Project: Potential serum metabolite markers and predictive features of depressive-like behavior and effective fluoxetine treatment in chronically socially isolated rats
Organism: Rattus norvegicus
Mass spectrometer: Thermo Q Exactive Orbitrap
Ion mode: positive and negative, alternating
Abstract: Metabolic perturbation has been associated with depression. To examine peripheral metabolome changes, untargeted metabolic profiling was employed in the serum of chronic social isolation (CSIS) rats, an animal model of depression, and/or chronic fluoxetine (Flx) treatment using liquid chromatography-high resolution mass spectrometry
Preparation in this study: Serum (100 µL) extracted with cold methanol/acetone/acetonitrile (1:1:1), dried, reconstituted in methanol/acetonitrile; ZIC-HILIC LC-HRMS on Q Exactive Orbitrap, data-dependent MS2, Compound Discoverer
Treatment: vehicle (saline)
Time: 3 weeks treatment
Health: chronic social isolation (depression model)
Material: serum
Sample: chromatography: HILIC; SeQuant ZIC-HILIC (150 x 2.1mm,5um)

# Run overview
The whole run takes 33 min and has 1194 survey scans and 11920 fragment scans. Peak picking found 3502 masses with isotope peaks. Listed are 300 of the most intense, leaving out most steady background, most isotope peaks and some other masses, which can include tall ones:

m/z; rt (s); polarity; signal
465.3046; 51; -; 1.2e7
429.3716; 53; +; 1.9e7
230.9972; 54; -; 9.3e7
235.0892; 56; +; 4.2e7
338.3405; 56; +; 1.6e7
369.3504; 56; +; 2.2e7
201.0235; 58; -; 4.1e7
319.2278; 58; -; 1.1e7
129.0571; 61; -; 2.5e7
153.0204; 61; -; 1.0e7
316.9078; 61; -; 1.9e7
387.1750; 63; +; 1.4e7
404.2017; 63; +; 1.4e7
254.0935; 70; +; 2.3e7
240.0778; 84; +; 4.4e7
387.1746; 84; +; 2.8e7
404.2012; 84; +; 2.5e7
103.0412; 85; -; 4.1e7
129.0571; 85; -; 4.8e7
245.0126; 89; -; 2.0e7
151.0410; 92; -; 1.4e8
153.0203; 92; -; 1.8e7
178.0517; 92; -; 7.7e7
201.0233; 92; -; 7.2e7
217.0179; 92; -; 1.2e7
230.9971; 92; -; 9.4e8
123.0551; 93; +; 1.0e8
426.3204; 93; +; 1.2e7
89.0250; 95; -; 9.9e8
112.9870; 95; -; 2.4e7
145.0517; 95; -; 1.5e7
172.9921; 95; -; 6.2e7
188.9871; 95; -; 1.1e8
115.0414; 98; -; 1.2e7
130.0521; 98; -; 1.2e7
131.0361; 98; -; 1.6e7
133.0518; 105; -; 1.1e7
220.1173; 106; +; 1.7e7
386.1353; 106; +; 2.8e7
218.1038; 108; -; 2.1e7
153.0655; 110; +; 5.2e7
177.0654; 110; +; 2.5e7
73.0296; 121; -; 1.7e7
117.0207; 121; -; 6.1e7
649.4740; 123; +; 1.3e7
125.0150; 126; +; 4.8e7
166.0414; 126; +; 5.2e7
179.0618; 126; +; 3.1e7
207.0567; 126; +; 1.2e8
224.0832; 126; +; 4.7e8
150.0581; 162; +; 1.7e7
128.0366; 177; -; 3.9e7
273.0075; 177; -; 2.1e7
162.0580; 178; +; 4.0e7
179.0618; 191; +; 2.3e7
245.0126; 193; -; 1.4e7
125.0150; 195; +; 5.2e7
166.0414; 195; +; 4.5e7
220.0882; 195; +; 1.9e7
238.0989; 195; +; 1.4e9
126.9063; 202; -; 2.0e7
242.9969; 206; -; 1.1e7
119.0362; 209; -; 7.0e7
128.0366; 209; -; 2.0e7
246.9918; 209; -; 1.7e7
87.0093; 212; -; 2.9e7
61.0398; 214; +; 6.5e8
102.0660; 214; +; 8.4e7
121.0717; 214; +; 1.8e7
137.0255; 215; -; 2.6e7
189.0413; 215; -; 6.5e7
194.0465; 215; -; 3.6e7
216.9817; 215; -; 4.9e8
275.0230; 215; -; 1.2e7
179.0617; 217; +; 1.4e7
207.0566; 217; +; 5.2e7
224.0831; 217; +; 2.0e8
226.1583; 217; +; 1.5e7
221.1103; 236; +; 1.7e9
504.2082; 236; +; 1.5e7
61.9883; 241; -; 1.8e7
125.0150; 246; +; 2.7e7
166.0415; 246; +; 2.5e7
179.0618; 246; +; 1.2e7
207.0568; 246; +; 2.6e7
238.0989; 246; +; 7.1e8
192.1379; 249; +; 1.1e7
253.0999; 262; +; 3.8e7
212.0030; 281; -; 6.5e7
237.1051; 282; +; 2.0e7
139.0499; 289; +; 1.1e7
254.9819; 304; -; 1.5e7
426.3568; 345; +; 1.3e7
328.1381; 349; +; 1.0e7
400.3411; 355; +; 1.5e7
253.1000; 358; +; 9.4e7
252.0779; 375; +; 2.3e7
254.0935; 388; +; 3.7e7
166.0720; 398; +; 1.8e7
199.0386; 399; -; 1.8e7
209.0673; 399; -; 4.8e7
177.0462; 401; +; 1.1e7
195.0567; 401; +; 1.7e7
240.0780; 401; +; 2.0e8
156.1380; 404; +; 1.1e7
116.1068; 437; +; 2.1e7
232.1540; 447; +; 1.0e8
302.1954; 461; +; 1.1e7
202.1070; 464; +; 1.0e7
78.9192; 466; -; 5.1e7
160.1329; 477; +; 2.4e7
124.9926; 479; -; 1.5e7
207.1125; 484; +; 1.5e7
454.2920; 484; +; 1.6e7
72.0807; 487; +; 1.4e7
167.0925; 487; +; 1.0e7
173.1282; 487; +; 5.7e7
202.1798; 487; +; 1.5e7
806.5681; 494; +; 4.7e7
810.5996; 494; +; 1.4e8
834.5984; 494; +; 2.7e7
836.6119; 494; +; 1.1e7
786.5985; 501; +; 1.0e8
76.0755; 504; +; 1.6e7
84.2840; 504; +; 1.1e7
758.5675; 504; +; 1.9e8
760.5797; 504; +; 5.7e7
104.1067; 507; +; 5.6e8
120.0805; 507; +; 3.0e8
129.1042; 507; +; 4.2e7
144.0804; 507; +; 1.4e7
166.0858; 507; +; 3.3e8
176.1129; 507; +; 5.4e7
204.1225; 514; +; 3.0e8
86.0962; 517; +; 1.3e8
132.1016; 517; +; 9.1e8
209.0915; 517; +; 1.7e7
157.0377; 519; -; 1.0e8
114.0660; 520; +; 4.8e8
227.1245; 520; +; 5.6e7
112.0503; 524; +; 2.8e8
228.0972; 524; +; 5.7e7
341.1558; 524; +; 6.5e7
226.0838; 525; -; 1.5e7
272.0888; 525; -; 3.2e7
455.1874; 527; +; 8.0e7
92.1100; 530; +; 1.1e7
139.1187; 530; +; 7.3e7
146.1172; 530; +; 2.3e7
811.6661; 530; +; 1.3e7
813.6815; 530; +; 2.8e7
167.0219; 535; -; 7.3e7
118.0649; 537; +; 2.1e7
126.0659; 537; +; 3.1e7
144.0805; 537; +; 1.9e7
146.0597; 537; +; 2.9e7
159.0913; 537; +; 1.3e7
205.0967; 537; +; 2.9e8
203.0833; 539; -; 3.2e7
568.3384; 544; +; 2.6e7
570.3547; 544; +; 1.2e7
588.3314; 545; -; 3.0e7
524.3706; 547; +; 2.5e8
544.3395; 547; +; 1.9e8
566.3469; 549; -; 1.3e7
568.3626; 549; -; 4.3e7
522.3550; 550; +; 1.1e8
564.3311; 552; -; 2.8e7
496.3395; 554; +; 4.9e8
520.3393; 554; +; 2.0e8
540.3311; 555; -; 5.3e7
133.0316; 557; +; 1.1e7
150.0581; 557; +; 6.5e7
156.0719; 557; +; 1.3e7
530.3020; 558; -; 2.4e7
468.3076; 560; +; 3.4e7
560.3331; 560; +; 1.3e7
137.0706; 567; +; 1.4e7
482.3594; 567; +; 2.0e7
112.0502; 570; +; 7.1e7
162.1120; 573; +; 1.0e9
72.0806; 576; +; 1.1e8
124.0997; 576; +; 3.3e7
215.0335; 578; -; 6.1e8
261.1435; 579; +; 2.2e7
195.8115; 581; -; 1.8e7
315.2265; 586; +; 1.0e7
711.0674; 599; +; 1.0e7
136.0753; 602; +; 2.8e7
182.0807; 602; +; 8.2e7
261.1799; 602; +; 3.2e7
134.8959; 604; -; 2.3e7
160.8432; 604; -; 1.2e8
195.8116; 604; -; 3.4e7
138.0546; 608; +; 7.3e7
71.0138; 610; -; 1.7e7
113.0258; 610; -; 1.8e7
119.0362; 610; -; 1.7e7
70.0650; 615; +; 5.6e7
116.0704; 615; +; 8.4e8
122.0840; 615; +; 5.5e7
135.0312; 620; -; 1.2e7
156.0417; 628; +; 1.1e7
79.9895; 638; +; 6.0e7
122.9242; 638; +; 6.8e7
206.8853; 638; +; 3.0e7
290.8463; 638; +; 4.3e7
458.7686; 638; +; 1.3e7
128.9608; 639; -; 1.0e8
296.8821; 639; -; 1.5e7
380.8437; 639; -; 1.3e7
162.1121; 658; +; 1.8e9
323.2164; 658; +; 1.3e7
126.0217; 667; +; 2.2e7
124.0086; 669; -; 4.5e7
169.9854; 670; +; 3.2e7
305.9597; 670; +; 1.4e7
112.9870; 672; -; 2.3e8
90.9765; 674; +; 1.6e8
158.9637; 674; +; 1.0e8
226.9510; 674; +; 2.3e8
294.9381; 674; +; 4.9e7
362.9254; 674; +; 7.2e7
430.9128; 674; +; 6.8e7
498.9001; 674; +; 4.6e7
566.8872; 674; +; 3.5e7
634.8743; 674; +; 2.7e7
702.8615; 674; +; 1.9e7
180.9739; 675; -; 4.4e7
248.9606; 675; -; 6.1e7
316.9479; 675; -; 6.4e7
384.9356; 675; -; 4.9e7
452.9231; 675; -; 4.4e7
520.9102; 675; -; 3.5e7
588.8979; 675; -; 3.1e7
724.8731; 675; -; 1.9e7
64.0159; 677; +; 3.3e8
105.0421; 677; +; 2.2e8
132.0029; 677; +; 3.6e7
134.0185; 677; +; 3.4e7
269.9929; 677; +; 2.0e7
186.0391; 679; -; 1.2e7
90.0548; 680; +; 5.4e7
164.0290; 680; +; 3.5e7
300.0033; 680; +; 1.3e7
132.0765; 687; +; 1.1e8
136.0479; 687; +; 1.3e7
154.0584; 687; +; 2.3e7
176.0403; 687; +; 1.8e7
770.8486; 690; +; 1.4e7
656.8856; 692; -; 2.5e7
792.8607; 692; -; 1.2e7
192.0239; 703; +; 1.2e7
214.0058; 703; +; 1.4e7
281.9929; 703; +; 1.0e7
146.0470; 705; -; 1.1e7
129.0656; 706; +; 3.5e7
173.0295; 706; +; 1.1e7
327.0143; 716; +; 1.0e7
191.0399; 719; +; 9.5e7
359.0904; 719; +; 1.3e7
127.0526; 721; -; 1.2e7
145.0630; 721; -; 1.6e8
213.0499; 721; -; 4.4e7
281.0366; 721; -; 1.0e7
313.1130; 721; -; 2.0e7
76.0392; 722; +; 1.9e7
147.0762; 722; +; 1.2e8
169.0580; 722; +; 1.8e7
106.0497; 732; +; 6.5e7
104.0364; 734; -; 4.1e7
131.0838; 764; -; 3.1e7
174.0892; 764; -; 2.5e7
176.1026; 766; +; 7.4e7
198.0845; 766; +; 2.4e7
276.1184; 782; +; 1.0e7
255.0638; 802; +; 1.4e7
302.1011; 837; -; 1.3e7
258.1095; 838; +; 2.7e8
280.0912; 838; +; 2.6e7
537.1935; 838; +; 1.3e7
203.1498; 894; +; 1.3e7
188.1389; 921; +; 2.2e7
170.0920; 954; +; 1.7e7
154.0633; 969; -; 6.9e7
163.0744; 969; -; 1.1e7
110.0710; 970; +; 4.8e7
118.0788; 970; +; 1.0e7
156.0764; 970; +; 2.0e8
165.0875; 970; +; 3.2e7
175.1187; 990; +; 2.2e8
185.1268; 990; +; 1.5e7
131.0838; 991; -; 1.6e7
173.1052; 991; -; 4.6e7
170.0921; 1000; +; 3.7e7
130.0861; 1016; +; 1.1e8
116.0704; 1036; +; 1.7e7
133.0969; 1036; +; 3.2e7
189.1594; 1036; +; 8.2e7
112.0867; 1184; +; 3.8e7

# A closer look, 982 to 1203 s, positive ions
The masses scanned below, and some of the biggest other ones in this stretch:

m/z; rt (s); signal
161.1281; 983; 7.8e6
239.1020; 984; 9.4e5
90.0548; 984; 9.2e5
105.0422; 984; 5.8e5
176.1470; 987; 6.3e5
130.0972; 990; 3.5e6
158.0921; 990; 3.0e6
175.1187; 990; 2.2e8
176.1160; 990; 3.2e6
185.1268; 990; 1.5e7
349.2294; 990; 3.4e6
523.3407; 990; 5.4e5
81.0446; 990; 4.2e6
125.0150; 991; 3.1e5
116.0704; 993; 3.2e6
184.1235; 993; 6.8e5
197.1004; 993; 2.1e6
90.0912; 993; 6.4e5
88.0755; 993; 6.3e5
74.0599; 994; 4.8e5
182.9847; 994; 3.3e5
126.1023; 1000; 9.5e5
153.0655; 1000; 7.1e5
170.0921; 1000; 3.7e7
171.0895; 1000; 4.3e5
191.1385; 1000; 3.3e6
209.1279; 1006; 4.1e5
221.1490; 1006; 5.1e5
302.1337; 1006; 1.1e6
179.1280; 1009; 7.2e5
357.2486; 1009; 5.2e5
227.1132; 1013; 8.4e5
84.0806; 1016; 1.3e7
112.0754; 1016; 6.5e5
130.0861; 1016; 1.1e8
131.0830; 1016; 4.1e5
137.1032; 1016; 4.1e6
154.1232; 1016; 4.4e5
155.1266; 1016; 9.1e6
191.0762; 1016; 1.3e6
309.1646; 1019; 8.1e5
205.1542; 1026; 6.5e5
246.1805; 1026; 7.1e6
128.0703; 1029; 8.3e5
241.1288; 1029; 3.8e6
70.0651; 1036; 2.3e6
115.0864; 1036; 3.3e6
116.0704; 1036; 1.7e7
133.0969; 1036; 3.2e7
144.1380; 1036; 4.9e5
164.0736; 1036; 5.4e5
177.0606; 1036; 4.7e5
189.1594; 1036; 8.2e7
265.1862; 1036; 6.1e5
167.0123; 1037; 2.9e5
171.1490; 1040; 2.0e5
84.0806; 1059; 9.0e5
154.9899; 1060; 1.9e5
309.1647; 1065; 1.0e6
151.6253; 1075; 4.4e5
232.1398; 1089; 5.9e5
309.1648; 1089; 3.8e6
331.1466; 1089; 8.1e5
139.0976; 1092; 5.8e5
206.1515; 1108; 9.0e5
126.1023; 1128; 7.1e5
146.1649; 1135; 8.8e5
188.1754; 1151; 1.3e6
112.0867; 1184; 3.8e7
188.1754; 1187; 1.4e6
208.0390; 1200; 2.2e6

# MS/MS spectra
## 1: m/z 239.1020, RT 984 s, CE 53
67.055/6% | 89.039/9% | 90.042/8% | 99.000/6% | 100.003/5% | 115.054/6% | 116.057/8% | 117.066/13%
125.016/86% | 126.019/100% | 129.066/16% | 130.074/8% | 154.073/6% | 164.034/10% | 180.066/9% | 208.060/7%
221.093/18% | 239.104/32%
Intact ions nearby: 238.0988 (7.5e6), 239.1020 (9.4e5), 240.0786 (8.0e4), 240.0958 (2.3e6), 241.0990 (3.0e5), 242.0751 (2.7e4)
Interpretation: Ion formula C13H17ClNO+; adduct and structure open. What was isolated is the M+1 isotope of that ion.

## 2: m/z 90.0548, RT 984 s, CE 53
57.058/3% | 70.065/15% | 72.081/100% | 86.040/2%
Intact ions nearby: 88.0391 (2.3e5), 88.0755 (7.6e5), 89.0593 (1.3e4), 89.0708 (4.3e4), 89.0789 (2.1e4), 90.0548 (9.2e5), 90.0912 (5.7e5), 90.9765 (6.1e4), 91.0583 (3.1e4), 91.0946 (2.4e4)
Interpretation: Best ion formula, uncertain: C3H8NO2+. Much of the strong signal is not assigned to this ion.

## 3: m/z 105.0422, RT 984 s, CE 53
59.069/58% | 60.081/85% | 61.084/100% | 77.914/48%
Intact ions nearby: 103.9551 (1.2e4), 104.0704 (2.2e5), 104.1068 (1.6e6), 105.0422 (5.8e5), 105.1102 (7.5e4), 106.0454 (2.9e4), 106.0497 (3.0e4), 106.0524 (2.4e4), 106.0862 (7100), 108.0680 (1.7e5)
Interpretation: Best ion formula, uncertain: C4H6N2Na+. This scan alone may not settle the call.

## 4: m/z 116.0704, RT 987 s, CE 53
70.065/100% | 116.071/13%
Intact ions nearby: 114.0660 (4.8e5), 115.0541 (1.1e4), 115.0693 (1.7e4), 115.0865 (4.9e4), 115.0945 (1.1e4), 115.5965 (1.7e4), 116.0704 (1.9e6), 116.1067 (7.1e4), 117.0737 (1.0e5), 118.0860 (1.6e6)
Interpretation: Ion C5H10NO2+, likely [M+H]+ of C5H9NO2; structure open. (p = 0.77). Likely class: Carboxylic acids and derivatives.
Candidates for C5H9NO2 [M+H]+, with the chance of each: Proline, O=C(O)C1CCCN1: 0.34; something else: 0.66
Annotated peaks: 70.065 C4H8N+ (CH2O2 lost); 116.071 C5H10NO2+ (precursor)

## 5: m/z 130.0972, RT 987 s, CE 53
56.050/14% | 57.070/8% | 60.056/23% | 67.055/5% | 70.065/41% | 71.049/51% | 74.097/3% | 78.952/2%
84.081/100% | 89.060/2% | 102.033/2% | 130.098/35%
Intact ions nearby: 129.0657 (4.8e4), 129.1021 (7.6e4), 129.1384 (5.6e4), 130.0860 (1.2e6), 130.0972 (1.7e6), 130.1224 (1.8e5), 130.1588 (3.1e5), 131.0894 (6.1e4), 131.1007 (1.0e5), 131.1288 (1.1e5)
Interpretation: Ion formula C5H12N3O+; adduct and structure open. (p = 1.00) The spectrum may be mixed.
Candidates for C5H11N3O [M+H]+, with the chance of each: 4-guanidinobutanal, N=C(N)NCCCC=O: 0.17; 2-hydroxypyrrolidine-1-carboximidamide, N=C(N)N1CCCC1O: 0.04; something else: 0.79
Annotated peaks: 56.050 C3H6N+ (C2H6N2O lost); 57.070 C4H9+ (CH3N3O lost); 70.065 C4H8N+ (CH4N2O lost); 71.049 C4H7O+ (CH5N3 lost); 130.098 C5H12N3O+ (precursor)

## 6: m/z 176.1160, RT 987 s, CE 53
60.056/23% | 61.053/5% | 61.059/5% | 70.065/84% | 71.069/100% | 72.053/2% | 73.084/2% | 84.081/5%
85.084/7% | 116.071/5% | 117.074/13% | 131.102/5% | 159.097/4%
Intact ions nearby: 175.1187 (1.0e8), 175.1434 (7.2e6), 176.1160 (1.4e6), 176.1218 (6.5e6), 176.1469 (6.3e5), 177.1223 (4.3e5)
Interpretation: No annotation. The spectrum may be mixed.

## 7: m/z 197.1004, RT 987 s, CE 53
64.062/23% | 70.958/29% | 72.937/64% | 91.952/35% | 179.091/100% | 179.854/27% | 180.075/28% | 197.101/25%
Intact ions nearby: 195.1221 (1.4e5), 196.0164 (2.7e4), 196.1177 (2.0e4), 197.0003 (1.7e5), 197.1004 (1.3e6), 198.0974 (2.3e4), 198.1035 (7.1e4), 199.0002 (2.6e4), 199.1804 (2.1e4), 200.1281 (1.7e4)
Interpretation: [M+Na]+ of C6H14N4O2; best candidate, uncertain: Arginine, NC(N)=NCCCC(N)C(=O)O.

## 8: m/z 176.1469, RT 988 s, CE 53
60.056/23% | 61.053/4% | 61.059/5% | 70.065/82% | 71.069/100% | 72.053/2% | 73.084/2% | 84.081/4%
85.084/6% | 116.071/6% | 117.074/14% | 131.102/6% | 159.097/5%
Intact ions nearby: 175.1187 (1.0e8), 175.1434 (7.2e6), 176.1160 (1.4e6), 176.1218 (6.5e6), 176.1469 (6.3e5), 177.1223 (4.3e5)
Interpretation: Ion formula C8H19N2O2+; adduct and structure open. What was isolated is the M+1 isotope of that ion. The spectrum may be mixed.

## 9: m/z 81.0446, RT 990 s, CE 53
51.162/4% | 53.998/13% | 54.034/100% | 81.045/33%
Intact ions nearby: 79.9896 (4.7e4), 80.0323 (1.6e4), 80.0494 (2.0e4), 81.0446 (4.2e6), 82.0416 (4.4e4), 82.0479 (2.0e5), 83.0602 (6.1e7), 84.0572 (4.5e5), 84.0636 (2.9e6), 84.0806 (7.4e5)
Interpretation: Ion C4H5N2+, likely [M+H]+ of C4H4N2; structure open. (p = 0.88).
Candidates for C4H4N2 [M+H]+, with the chance of each: Pyrimidine, c1cncnc1: 0.29; Pyridazine, c1ccnnc1: 0.07; Pyrazine, c1cnccn1: 0.07; something else: 0.57
Annotated peaks: 54.034 C3H4N+ (HCN lost); 81.045 C4H5N2+ (precursor)

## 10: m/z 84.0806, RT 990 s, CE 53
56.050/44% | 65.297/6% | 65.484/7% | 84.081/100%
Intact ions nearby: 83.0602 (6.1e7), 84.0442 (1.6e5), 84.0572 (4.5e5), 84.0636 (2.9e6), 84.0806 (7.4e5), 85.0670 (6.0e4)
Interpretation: Ion C5H10N+, likely [M+H]+ of C5H9N; structure open. This scan alone may not settle the call. (p = 0.72) The spectrum may be mixed.
Candidates for C5H9N [M+H]+, with the chance of each: Pentanenitrile, CCCCC#N: 0.14; 2-Methylbutyronitrile, CCC(C)C#N: 0.07; something else: 0.79
Annotated peaks: 56.050 C3H6N+ (C2H4 lost); 84.081 C5H10N+ (precursor)

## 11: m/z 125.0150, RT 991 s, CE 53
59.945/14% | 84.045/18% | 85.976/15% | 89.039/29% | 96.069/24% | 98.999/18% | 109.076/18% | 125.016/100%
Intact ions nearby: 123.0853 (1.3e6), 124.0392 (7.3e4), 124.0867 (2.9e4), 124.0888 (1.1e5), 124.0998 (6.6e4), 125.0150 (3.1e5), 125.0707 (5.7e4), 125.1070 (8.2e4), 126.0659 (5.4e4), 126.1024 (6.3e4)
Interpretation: Ion formula C7H6Cl+; adduct and structure open. This scan alone may not settle the call.

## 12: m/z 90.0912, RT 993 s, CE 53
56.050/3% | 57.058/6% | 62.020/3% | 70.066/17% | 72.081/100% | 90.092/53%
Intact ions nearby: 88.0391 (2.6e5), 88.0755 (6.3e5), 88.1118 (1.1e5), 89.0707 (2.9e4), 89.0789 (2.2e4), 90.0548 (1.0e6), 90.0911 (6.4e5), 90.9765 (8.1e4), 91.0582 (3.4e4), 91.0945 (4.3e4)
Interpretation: [M+H]+ of C4H11NO; best candidate, uncertain: Dimethylethanolamine, CN(C)CCO. (p = 0.58) The spectrum may be mixed.
Candidates for C4H11NO [M+H]+, with the chance of each: Dimethylethanolamine, CN(C)CCO: 0.58; something else: 0.42
Annotated peaks: 72.081 C4H10N+ (H2O lost); 90.092 C4H12NO+ (precursor)

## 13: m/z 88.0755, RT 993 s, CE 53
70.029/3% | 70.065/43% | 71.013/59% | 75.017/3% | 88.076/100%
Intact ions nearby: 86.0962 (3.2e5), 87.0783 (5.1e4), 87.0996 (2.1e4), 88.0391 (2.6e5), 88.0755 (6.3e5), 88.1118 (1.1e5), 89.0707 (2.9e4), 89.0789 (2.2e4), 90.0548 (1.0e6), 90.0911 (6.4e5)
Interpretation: Ion C4H10NO+, likely [M+H]+ of C4H9NO; structure open.

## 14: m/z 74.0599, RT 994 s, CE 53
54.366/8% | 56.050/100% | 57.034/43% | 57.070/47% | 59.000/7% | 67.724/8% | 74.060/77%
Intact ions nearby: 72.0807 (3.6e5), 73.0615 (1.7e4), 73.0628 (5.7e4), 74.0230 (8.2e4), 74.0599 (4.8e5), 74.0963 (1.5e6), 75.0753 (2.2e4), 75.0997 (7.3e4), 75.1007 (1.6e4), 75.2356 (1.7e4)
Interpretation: [M+H]+ of C3H7NO; best candidate, uncertain: Aminoacetone, CC(=O)CN. (p = 0.51) The spectrum may be mixed.
Candidates for C3H7NO [M+H]+, with the chance of each: Aminoacetone, CC(=O)CN: 0.51; something else: 0.49
Annotated peaks: 56.050 C3H6N+ (H2O lost); 57.034 C3H5O+ (NH3 lost); 74.060 C3H8NO+ (precursor)

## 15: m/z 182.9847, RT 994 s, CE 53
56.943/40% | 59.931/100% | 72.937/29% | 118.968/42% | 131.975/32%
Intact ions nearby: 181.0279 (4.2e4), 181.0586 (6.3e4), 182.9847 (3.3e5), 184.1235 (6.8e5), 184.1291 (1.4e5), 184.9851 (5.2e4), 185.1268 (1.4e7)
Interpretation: Reads as inorganic or metal-containing ion. (p = 0.80)

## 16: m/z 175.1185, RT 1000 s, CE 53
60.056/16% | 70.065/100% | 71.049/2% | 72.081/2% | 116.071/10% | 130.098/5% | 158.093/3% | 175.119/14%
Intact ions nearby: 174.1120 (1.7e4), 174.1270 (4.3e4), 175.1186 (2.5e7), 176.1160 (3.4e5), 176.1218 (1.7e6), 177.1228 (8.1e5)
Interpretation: This mass peaks at the same time as that of scan 7, and together they fit one molecule, C6H14N4O2, as [M+Na]+ there and [M+H]+ here. C6H14N4O2, seen as [M+H]+. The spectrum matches Arginine, N=C(N)NCCCC(N)C(=O)O (MSI level 2).
Annotated peaks: 70.065 C4H8N+; 71.049 C4H7O+; 72.081 C4H10N+; 116.071 C5H10NO2+ (piece *CCCC(N)C(=O)O); 130.098 C5H12N3O+ (CH3NO lost); 175.119 C6H15N4O2+ (precursor)

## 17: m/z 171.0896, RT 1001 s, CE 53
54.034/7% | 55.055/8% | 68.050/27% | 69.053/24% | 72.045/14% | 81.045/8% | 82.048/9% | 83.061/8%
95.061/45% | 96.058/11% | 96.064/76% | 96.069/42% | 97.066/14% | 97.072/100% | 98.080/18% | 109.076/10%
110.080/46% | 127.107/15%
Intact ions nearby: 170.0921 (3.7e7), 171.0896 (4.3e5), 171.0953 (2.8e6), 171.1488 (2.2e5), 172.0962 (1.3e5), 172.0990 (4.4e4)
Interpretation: No confident match or formula. The spectrum may be mixed.

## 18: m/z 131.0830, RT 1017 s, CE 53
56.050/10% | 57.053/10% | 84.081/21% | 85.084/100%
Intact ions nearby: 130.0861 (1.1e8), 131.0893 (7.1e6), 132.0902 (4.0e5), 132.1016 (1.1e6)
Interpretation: Not annotated. The spectrum may be mixed.

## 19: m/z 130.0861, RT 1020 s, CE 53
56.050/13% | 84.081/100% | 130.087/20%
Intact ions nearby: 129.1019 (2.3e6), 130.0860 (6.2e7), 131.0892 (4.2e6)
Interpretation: Ion C6H12NO2+, likely [M+H]+ of C6H11NO2; structure open. (p = 0.92).
Candidates for C6H11NO2 [M+H]+, with the chance of each: Pipecolic acid, O=C(O)C1CCCCN1: 0.27; something else: 0.73
Annotated peaks: 56.050 C3H6N+ (C3H6O2 lost); 84.081 C5H10N+ (CH2O2 lost); 130.087 C6H12NO2+ (precursor)

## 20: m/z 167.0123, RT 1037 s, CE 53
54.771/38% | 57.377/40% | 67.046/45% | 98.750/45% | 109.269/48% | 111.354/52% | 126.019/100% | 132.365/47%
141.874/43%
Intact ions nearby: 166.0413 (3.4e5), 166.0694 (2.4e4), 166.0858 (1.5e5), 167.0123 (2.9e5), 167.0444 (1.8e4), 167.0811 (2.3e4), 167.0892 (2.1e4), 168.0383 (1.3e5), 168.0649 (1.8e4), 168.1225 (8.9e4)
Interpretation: Reads as inorganic or metal-containing ion. This scan alone may not settle the call. (p = 0.78)

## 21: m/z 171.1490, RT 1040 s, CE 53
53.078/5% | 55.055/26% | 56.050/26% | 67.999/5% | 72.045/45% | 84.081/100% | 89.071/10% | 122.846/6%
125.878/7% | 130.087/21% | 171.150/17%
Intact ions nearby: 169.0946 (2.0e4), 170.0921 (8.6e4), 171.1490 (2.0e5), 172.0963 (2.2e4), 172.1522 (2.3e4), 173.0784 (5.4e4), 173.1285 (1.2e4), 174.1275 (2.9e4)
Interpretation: Ion C9H19N2O+, likely [M+H]+ of C9H18N2O; structure open. (p = 0.72).
Candidates for C9H18N2O [M+H]+, with the chance of each: 3-Cyclohexyl-1,1-dimethylurea, CN(C)C(=O)NC1CCCCC1: 0.23; something else: 0.77
Annotated peaks: 55.055 C4H7+; 56.050 C3H6N+; 72.045 C3H6NO+ (C6H13N lost); 84.081 C5H10N+ (C4H9NO lost); 89.071 C3H9N2O+ (C6H10 lost); 171.150 C9H19N2O+ (precursor)

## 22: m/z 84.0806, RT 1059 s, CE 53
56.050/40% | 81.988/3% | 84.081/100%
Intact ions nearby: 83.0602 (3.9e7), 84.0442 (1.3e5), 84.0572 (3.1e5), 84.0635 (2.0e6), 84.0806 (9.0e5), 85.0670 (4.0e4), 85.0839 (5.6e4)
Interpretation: Ion C5H10N+, likely [M+H-H2O]+ of C5H11NO; structure open. This scan alone may not settle the call. (p = 0.82) The spectrum may be mixed.
Candidates, with the chance of each: Pentanenitrile, CCCCC#N as [M+H]+: 0.16; piperidin-4-ol, OC1CCNCC1 as [M+H-H2O]+: 0.03; something else: 0.81
Annotated peaks: 56.050 C3H6N+ (C2H4 lost); 84.081 C5H10N+ (precursor)

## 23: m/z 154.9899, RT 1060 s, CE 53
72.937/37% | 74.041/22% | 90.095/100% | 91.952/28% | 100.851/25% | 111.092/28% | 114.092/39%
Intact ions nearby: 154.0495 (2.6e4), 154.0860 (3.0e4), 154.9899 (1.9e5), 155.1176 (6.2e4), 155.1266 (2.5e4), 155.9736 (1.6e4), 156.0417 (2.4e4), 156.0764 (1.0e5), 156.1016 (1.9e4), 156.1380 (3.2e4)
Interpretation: No confident match or formula.

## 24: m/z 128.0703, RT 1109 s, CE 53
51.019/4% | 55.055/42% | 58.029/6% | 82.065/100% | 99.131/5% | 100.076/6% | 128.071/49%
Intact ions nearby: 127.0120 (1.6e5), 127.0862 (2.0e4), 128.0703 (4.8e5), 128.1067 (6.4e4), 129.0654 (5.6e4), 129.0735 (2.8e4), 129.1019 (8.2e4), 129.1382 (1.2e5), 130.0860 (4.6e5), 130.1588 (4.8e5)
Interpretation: Ion formula C6H10NO2+; adduct and structure open. (p = 1.00).
Candidates, with the chance of each: O=C(O)C1=NCCCC1 as [M+H]+: 0.19; Isoguvacine, O=C(O)C1=CCNCC1 as [M+H]+: 0.07; O=C(O)C1CCC(O)CN1 as [M+H-H2O]+: 0.04; 4-Methylene-proline, C=C1CNC(C(=O)O)C1 as [M+H]+: 0.04; something else: 0.66
Annotated peaks: 55.055 C4H7+ (C2H3NO2 lost); 58.029 C2H4NO+ (C4H6O lost); 82.065 C5H8N+ (CH2O2 lost); 100.076 C5H10NO+ (CO lost); 128.071 C6H10NO2+ (precursor)

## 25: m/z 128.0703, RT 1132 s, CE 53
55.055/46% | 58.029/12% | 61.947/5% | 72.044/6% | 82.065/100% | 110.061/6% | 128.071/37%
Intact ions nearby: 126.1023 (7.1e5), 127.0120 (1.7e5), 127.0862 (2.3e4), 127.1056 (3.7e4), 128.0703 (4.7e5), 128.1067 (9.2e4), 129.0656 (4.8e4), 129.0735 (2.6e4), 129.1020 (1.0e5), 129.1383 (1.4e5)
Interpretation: Ion formula C6H10NO2+; adduct and structure open. (p = 1.00).
Annotated peaks: 55.055 C4H7+ (C2H3NO2 lost); 58.029 C2H4NO+ (C4H6O lost); 72.044 C3H6NO+ (C3H4O lost); 82.065 C5H8N+ (CH2O2 lost); 110.061 C6H8NO+ (H2O lost); 128.071 C6H10NO2+ (precursor)

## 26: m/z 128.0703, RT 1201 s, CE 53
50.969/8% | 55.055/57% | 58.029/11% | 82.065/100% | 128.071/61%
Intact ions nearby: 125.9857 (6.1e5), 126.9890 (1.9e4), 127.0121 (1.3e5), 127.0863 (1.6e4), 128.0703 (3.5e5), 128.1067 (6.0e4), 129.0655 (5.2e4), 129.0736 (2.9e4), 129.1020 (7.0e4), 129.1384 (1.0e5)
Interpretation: Ion C6H10NO2+, likely [M+H]+ of C6H9NO2; structure open. (p = 0.70).
Candidates for C6H9NO2 [M+H]+, with the chance of each: 4-Methylene-proline, C=C1CNC(C(=O)O)C1: 0.26; 2,3,4,5-tetrahydropyridine-2-carboxylic acid, O=C(O)C1CCCC=N1: 0.13; Baikiain, O=C(O)C1CC=CCN1: 0.06; something else: 0.55
Annotated peaks: 55.055 C4H7+ (C2H3NO2 lost); 58.029 C2H4NO+ (C4H6O lost); 82.065 C5H8N+ (CH2O2 lost); 128.071 C6H10NO2+ (precursor)

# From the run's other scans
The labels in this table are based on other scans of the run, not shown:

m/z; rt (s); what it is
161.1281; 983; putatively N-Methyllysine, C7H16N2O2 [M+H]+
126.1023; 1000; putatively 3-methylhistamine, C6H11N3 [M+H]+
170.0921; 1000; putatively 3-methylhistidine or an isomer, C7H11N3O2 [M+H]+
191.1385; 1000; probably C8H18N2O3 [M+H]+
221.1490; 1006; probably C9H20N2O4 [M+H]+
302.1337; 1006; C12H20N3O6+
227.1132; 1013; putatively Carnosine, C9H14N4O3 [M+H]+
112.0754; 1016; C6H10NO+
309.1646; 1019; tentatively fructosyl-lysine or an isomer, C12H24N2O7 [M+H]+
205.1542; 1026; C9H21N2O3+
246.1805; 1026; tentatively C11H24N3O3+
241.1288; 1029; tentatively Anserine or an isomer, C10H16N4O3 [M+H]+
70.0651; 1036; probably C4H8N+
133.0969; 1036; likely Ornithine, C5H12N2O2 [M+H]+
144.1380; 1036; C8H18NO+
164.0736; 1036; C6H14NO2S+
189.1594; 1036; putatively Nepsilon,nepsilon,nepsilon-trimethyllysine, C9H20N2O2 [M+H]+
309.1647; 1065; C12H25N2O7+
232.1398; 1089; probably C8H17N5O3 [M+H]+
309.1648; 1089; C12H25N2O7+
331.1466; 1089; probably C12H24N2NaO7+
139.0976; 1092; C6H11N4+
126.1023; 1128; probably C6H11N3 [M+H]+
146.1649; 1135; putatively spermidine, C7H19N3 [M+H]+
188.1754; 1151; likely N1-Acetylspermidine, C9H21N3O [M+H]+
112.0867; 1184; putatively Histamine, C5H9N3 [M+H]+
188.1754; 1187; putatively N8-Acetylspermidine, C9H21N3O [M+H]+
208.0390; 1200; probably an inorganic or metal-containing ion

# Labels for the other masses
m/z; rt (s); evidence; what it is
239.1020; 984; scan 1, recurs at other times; perhaps an isotope peak of C13H17ClNO+ (perhaps background, or a peak's tail)
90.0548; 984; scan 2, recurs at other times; tentatively C3H8NO2+ (the spectrum may be mixed) (perhaps background, or a peak's tail)
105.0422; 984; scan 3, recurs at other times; tentatively C4H6N2Na+ (perhaps background, or a peak's tail)
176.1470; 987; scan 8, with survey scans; probably an isotope peak of 175.1435
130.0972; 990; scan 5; C5H12N3O+ (the spectrum may be mixed)
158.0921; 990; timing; probably [M+H-NH3]+ of the molecule that gives 175.1187 (putatively Arginine)
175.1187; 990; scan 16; putatively Arginine, C6H14N4O2 [M+H]+
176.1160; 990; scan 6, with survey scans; probably an isotope peak of 175.1187
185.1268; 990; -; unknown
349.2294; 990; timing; probably [2M+H]+ of the molecule that gives 175.1187 (putatively Arginine)
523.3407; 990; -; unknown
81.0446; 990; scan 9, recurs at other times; probably C4H4N2 [M+H]+ (perhaps background, or a peak's tail)
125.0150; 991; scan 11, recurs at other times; probably C7H6Cl+ (perhaps background, or a peak's tail)
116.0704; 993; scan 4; probably C5H9NO2 [M+H]+
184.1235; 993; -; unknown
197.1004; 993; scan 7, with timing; probably [M+Na]+ of the molecule that gives 175.1187 (putatively Arginine)
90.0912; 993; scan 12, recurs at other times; tentatively Dimethylethanolamine, C4H11NO [M+H]+ (the spectrum may be mixed) (perhaps background, or a peak's tail)
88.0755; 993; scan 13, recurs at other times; probably C4H9NO [M+H]+ (perhaps background, or a peak's tail)
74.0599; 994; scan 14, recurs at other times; tentatively Aminoacetone, C3H7NO [M+H]+ (the spectrum may be mixed) (perhaps background, or a peak's tail)
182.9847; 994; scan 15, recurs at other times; probably an inorganic or metal-containing ion (perhaps background, or a peak's tail)
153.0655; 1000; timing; probably [M+H-NH3]+ of the molecule that gives 170.0921 (putatively 3-methylhistidine or an isomer)
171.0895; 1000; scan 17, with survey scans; probably an isotope peak of 170.0921
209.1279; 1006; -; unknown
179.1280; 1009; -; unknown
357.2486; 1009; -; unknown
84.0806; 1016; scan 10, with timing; C5H10N+, probably an in-source fragment of the molecule that gives 130.0861 (C6H11NO2)
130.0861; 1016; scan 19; probably C6H11NO2 [M+H]+
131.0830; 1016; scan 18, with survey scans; probably an isotope peak of 130.0861
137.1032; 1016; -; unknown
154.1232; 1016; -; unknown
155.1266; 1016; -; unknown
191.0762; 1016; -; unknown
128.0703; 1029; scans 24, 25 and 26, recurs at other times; probably C6H9NO2 [M+H]+ (perhaps background, or a peak's tail)
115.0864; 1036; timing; probably [M+H-H2O]+ of the molecule that gives 133.0969 (likely Ornithine)
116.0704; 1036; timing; probably [M+H-NH3]+ of the molecule that gives 133.0969 (likely Ornithine)
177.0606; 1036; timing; probably [M+2Na-H]+ of the molecule that gives 133.0969 (likely Ornithine)
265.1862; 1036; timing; probably [2M+H]+ of the molecule that gives 133.0969 (likely Ornithine)
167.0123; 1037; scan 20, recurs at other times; probably an inorganic or metal-containing ion (perhaps background, or a peak's tail)
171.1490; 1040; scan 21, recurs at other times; probably C9H18N2O [M+H]+ (perhaps background, or a peak's tail)
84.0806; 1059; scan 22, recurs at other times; probably C5H11NO [M+H-H2O]+ (the spectrum may be mixed) (perhaps background, or a peak's tail)
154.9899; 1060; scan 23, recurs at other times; unknown (perhaps background, or a peak's tail)
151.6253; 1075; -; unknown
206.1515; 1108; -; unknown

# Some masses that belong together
- At 990 s, 4 masses probably come from one molecule, putatively Arginine (C6H14N4O2): 175.1187 [M+H]+, 197.1004 [M+Na]+, 349.2294 [2M+H]+ and 158.0921 [M+H-NH3]+.
- At 1000 s, 2 masses probably come from one molecule, putatively 3-methylhistidine or an isomer (C7H11N3O2): 170.0921 [M+H]+ and 153.0655 [M+H-NH3]+.
- At 1016 s, 2 masses probably come from one molecule, C6H11NO2: 130.0861 [M+H]+ and 84.0806 fragment.
- At 1036 s, 5 masses probably come from one molecule, likely Ornithine (C5H12N2O2): 133.0969 [M+H]+, 115.0864 [M+H-H2O]+, 177.0606 [M+2Na-H]+, 265.1862 [2M+H]+ and 116.0704 [M+H-NH3]+.